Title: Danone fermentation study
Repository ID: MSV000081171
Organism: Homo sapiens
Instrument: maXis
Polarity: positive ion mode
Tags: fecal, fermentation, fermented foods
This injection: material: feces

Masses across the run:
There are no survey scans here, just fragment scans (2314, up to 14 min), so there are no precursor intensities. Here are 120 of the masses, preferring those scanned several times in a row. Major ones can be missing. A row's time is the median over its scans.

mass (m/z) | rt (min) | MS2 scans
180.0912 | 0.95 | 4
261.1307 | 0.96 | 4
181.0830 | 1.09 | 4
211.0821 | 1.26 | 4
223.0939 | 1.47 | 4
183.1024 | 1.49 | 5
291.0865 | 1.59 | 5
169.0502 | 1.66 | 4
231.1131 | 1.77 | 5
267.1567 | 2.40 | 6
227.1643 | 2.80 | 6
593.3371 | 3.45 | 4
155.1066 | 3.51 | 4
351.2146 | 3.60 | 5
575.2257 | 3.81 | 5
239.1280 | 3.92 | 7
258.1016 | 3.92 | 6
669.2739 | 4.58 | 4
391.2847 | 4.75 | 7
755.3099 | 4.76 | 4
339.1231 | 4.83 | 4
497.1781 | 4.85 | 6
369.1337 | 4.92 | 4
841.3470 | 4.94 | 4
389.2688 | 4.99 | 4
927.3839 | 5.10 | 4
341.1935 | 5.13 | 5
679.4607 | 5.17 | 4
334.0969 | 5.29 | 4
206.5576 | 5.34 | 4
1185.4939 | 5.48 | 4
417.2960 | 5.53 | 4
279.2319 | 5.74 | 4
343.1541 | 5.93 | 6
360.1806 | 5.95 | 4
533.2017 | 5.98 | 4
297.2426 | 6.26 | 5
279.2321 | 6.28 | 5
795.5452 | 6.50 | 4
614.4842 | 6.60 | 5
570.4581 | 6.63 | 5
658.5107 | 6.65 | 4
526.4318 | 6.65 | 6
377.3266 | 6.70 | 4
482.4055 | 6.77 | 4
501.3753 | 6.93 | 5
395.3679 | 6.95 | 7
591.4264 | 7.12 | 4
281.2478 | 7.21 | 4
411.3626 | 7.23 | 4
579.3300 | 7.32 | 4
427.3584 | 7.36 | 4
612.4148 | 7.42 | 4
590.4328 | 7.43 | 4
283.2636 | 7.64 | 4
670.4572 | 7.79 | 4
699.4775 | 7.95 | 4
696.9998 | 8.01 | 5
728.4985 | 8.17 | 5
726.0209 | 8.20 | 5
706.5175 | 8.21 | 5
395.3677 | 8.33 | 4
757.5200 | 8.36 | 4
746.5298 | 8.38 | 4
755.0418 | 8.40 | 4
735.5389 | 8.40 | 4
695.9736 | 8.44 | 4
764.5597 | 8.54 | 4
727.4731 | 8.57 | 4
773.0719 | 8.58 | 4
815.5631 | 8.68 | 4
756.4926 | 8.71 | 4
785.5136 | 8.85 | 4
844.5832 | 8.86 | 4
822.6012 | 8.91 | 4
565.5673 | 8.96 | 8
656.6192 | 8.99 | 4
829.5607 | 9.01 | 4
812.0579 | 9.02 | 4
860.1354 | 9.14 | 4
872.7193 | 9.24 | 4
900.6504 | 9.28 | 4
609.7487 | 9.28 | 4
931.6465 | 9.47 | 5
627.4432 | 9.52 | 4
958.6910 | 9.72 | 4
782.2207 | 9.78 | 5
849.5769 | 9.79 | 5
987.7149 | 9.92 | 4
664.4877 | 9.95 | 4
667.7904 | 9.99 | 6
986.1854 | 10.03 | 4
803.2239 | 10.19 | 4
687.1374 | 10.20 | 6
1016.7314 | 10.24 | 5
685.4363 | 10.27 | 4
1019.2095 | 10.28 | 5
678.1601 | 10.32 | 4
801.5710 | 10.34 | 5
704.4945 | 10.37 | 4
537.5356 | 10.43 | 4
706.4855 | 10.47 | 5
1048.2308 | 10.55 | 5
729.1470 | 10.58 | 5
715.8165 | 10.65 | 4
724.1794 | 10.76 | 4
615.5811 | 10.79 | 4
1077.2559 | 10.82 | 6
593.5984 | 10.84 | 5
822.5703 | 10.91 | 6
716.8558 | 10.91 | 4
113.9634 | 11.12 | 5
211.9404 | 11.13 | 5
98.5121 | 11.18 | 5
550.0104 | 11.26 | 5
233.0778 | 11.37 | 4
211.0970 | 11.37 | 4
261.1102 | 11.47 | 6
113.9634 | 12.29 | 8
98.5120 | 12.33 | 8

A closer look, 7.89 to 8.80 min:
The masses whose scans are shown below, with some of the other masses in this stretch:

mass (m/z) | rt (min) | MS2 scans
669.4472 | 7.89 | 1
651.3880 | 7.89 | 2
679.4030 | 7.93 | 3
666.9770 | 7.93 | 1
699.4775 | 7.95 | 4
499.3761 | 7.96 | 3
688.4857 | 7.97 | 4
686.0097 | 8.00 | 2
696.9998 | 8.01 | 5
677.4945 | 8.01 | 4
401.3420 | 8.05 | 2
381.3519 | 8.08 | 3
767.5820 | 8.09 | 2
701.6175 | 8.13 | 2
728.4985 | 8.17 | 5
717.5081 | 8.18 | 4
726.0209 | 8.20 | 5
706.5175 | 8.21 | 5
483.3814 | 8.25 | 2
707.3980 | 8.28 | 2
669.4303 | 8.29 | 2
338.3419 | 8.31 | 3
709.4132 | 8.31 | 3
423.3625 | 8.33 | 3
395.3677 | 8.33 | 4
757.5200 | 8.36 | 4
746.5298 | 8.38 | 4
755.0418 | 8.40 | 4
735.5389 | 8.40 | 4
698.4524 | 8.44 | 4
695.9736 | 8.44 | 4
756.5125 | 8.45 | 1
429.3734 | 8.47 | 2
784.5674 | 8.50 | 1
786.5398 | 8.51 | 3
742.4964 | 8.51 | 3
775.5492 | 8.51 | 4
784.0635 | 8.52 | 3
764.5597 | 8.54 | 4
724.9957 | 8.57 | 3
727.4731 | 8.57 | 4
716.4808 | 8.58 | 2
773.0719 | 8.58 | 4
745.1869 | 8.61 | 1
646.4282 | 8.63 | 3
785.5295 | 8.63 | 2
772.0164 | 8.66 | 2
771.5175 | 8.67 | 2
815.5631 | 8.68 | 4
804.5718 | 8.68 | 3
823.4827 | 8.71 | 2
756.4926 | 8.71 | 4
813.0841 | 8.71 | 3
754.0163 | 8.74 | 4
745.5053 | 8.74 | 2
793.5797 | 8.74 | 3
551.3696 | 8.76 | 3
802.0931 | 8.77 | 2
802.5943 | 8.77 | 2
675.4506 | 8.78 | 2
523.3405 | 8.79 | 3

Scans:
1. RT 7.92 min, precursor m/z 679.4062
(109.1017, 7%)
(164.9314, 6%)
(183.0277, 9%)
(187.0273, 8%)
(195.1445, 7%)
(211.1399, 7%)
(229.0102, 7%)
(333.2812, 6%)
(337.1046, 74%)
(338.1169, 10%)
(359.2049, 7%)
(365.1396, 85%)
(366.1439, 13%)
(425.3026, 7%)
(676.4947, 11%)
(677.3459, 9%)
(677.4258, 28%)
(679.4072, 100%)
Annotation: Ion formula probably C37H59O11+. A better scan would help confirm this.

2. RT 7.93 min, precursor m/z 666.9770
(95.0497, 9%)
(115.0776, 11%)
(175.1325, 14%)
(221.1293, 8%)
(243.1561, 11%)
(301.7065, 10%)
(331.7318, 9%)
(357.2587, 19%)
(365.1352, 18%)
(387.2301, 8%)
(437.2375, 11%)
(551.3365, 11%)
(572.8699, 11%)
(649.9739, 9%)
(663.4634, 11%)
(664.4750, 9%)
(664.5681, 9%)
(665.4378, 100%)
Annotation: Fragments with one fitting formula: 95.0497 C6H7O+.

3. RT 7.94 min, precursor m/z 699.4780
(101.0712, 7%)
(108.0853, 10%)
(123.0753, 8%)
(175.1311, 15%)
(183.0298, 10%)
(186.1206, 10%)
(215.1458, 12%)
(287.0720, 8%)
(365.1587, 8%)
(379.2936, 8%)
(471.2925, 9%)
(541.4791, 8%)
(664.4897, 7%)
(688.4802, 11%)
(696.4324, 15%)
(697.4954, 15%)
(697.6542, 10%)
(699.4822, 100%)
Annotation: Ion formula probably C40H68NaO8+. This ion alone may not settle the call.

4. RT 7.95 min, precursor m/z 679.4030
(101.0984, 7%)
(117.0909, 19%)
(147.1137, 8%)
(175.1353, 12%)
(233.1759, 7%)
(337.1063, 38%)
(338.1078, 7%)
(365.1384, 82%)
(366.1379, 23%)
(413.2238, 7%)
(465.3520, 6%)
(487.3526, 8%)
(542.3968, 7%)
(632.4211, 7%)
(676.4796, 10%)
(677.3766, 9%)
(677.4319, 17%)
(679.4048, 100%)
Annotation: Ion formula probably C37H59O11+. A better scan would help confirm this.

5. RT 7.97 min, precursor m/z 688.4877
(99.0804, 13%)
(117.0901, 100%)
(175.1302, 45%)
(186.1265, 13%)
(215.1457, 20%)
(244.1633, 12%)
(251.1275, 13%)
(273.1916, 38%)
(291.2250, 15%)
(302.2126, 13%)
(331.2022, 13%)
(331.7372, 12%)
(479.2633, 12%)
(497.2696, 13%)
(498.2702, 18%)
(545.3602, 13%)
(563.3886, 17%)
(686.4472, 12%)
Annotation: Fragments with one fitting formula: 99.0804 C6H11O+.

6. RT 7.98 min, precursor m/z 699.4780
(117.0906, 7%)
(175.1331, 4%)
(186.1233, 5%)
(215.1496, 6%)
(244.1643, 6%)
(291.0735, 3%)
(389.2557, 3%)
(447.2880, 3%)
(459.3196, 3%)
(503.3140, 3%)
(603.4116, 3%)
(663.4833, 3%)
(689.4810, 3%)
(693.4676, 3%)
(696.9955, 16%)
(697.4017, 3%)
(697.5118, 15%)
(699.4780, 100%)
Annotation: Ion formula probably C40H68NaO8+. This ion alone may not settle the call.

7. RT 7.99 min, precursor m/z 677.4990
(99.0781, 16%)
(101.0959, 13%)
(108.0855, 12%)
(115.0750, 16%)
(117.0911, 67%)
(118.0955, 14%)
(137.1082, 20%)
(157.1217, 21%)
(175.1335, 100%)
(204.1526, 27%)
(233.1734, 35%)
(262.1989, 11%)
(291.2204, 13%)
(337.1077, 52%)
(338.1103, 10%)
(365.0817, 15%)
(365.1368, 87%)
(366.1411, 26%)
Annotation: Ion formula probably C40H69O8+. A better scan would help confirm this.

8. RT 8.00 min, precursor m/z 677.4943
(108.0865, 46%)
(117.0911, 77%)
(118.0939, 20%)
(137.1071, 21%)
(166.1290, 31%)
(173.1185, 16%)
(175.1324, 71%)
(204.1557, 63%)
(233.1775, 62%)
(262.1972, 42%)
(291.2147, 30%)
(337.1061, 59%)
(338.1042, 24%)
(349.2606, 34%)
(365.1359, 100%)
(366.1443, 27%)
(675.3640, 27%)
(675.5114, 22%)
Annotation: Fragments with one fitting formula: 137.1071 C8H13N2+, 117.0911 C6H13O2+.

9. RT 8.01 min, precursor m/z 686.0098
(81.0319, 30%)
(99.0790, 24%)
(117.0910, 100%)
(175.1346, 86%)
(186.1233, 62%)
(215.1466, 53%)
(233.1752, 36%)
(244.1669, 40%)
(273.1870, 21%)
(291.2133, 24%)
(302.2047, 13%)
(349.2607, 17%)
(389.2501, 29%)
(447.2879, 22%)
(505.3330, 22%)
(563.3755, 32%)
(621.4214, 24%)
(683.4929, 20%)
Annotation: Fragments with one fitting formula: 117.0910 C6H13O2+.

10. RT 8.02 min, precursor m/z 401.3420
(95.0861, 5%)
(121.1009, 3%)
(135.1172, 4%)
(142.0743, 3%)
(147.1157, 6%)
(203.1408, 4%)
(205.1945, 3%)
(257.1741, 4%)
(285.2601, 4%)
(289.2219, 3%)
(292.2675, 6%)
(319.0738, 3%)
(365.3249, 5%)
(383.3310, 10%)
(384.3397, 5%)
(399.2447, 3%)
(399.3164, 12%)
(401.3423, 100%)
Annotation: Neutral losses: H2O to 383.3310. C27H45O2+; most likely C27H44O2 as [M+H]+. No structure assigned.

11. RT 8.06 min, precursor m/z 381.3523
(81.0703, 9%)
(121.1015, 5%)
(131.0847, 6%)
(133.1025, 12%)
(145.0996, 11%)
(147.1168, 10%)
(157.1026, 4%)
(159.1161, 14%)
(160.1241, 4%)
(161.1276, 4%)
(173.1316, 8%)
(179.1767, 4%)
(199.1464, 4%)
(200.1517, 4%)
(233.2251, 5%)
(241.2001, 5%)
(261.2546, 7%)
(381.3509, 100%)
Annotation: Ion formula probably C28H45+. A better scan would help confirm this.

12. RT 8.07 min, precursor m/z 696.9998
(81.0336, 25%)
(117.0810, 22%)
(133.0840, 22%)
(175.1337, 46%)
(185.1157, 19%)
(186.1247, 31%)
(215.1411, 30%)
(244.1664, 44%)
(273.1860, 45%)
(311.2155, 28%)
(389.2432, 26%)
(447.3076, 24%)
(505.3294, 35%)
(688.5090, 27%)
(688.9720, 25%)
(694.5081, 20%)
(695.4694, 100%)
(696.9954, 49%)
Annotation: Fragments with one fitting formula: 81.0336 C5H5O+.

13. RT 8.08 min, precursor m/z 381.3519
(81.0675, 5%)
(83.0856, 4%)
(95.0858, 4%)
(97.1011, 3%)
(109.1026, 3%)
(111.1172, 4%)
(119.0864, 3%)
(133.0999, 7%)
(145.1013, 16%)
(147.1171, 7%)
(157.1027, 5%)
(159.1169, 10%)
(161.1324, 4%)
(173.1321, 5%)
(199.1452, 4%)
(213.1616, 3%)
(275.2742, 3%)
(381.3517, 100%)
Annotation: Ion formula C28H45+; adduct and structure open. Class: Steroids and steroid derivatives.

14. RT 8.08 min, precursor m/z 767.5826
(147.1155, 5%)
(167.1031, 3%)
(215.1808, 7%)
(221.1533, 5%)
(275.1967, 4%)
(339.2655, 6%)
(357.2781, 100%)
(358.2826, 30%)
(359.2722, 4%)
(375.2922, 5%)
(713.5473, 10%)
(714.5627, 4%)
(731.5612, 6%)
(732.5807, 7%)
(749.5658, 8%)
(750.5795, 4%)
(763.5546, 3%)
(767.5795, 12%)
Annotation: Tentatively CC(CCC(=O)OC(=O)CCC(C)C1CCC2C3C(O)CC4CC(O)CCC4(C)C3CCC12C)C1CCC2C3C(O)CC4CC(O)CCC4(C)C3CCC12C or a related isomer (C48H78O7, [M+H]+). Class: Steroids and steroid derivatives. A better scan would help confirm this.

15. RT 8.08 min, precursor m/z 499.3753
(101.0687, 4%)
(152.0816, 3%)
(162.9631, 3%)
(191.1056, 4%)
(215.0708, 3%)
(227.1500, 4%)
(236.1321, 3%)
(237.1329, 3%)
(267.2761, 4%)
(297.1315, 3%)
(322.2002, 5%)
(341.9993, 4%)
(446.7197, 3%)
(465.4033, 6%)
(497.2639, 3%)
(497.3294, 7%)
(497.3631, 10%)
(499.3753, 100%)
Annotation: Ion formula probably C30H52NaO4+.

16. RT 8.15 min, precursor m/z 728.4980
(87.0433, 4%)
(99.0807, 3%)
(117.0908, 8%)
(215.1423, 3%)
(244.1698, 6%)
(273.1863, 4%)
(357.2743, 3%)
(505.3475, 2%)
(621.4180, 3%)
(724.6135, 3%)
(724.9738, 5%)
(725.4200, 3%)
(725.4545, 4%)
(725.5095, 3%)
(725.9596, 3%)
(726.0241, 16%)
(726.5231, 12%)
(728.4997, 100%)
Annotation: Fragments with one fitting formula: 117.0908 C6H13O2+, 99.0807 C6H11O+.

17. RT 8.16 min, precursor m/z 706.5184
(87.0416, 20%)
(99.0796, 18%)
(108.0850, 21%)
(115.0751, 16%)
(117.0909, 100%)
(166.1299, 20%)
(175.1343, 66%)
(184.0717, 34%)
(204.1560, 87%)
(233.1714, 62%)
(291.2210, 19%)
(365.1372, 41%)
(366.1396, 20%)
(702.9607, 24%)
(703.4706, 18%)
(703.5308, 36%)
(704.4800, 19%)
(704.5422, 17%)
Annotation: Fragments with one fitting formula: 117.0909 C6H13O2+, 115.0751 C6H11O2+.

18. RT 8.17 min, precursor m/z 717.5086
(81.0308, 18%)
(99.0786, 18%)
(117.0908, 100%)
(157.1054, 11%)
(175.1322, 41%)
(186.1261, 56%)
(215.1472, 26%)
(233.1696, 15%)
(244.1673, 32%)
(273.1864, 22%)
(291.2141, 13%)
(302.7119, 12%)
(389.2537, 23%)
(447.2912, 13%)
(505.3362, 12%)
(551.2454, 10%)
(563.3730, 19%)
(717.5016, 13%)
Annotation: Fragments with one fitting formula: 117.0908 C6H13O2+.

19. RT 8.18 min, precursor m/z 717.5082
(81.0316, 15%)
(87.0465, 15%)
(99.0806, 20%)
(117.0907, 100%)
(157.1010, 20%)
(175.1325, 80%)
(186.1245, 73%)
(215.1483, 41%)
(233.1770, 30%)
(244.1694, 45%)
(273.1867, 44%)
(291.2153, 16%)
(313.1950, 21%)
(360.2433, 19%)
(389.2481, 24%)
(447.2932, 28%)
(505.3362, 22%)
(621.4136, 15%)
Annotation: Fragments with one fitting formula: 157.1010 C12H13+, 117.0907 C6H13O2+, 99.0806 C6H11O+.

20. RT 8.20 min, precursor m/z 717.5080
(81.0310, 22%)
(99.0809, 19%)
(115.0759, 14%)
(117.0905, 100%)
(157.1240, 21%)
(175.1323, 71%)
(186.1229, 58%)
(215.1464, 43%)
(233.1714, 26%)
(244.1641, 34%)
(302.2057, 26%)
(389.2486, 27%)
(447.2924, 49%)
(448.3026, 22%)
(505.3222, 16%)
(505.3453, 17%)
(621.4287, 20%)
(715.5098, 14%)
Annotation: Fragments with one fitting formula: 115.0759 C6H11O2+, 99.0809 C6H11O+.

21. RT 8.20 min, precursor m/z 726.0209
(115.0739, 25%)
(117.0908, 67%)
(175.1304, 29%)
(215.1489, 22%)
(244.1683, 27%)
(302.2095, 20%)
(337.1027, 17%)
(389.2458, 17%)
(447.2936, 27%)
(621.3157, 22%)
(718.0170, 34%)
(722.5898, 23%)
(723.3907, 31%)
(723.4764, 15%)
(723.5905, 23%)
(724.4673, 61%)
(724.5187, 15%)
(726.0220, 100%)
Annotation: Fragments with one fitting formula: 117.0908 C6H13O2+.

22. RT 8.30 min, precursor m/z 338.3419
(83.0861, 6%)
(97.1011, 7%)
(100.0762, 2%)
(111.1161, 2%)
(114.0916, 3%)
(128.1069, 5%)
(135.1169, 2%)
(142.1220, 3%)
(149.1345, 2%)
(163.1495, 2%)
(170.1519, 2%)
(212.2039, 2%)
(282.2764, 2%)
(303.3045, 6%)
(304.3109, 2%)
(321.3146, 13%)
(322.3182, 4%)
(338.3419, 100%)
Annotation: C22H44NO+; most likely C22H43NO as [M+H]+. No structure assigned. Class: Fatty Acyls.

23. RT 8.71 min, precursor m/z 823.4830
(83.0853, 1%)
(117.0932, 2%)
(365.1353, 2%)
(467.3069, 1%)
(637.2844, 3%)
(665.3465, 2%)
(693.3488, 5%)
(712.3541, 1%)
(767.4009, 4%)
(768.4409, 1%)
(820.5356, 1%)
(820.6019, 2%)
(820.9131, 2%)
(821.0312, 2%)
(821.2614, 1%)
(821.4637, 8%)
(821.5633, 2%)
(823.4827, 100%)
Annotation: Ion formula probably C42H72NaO14+. A better scan would help confirm this.

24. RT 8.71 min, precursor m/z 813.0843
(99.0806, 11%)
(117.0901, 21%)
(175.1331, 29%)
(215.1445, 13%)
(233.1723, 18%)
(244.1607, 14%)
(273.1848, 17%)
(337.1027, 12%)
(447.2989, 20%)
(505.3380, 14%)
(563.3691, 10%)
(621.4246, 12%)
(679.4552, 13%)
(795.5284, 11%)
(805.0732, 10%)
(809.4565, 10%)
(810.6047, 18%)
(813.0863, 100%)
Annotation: Fragments with one fitting formula: 99.0806 C6H11O+.

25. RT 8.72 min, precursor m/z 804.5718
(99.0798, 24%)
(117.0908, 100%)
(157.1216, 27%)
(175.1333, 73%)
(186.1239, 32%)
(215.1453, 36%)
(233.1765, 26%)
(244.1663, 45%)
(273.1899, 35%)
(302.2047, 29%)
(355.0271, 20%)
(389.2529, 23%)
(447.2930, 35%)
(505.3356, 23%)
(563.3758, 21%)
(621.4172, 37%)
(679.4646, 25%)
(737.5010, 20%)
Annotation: Fragments with one fitting formula: 117.0908 C6H13O2+.

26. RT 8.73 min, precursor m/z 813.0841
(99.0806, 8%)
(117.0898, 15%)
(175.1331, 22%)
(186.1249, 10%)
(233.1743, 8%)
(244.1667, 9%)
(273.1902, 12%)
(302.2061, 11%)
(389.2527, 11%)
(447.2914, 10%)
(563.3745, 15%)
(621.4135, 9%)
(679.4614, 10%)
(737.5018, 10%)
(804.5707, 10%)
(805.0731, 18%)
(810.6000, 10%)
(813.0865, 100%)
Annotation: Fragments with one fitting formula: 99.0806 C6H11O+.

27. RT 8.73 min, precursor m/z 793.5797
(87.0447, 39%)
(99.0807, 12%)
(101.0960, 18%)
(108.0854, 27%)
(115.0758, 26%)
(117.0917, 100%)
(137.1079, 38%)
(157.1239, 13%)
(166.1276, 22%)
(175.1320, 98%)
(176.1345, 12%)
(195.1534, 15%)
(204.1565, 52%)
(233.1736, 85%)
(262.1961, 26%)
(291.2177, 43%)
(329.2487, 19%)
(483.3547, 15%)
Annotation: Fragments with one fitting formula: 115.0758 C6H11O2+, 101.0960 C6H13O+, 99.0807 C6H11O+.

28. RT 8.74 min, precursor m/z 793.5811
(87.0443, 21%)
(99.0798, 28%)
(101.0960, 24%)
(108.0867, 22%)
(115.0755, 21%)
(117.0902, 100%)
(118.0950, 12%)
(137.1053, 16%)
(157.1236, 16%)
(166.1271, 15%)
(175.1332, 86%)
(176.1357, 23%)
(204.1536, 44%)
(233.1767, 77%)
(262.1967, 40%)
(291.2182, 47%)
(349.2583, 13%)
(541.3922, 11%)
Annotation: Fragments with one fitting formula: 115.0755 C6H11O2+, 101.0960 C6H13O+, 87.0443 C4H7O2+.

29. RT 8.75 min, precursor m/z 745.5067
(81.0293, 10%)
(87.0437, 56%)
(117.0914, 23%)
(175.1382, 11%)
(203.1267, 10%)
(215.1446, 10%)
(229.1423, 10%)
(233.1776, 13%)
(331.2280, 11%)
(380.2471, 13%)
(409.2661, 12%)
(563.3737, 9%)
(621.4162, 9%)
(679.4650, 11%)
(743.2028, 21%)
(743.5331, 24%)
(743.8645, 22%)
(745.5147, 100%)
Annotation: Fragments with one fitting formula: 117.0914 C6H13O2+, 87.0437 C4H7O2+.

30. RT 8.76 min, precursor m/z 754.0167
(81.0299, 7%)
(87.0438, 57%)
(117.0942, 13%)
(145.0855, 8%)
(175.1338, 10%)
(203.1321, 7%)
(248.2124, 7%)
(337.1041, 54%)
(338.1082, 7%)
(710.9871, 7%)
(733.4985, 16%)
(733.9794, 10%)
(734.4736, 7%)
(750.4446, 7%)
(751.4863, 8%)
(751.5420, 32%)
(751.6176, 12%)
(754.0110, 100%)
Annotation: Fragments with one fitting formula: 145.0855 C7H13O3+, 87.0438 C4H7O2+.

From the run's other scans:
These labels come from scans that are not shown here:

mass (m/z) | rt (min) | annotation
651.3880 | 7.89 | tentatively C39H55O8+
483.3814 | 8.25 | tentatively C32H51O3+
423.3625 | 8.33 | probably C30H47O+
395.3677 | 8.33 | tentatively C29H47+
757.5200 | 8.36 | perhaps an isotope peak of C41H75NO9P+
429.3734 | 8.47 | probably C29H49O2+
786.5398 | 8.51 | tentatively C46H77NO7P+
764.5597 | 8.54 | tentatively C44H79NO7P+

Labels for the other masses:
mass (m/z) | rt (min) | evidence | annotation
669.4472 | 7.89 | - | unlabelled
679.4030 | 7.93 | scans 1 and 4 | tentatively C37H59O11+
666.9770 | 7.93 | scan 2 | unlabelled
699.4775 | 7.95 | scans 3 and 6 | tentatively C40H68NaO8+
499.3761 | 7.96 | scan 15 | tentatively C30H52NaO4+
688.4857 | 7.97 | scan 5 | unlabelled
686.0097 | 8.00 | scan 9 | unlabelled
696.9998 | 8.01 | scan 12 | unlabelled
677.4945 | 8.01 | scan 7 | tentatively C40H69O8+
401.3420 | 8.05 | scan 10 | probably C27H44O2 [M+H]+
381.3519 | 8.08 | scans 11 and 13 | tentatively C28H45+
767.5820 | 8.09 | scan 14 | tentatively CC(CCC(=O)OC(=O)CCC(C)C1CCC2C3C(O)CC4CC(O)CCC4(C)C3CCC12C)C1CCC2C3C(O)CC4CC(O)CCC4(C)C3CCC12C or an isomer, C48H78O7 [M+H]+
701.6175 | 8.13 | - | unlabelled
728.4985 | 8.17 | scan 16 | unlabelled
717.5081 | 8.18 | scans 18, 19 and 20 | unlabelled
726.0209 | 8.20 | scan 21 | unlabelled
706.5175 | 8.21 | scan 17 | unlabelled
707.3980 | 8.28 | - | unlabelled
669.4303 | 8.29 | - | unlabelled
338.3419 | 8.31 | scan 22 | probably C22H43NO [M+H]+
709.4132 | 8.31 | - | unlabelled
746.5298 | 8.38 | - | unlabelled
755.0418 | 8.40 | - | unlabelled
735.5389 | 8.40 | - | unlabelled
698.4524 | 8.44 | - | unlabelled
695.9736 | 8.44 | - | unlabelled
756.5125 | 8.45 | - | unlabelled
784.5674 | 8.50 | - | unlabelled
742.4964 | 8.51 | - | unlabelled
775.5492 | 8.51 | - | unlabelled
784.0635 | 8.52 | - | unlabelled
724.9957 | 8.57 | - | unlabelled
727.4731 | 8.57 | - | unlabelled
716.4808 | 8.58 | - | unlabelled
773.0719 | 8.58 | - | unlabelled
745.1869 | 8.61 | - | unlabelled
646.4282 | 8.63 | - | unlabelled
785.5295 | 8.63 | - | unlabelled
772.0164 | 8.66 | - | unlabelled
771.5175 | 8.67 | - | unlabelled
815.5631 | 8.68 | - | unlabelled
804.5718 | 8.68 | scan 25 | unlabelled
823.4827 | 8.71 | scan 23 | tentatively C42H72NaO14+
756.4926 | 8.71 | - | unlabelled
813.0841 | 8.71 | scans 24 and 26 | unlabelled
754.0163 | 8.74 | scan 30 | unlabelled
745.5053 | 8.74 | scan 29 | unlabelled
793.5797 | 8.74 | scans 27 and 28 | unlabelled
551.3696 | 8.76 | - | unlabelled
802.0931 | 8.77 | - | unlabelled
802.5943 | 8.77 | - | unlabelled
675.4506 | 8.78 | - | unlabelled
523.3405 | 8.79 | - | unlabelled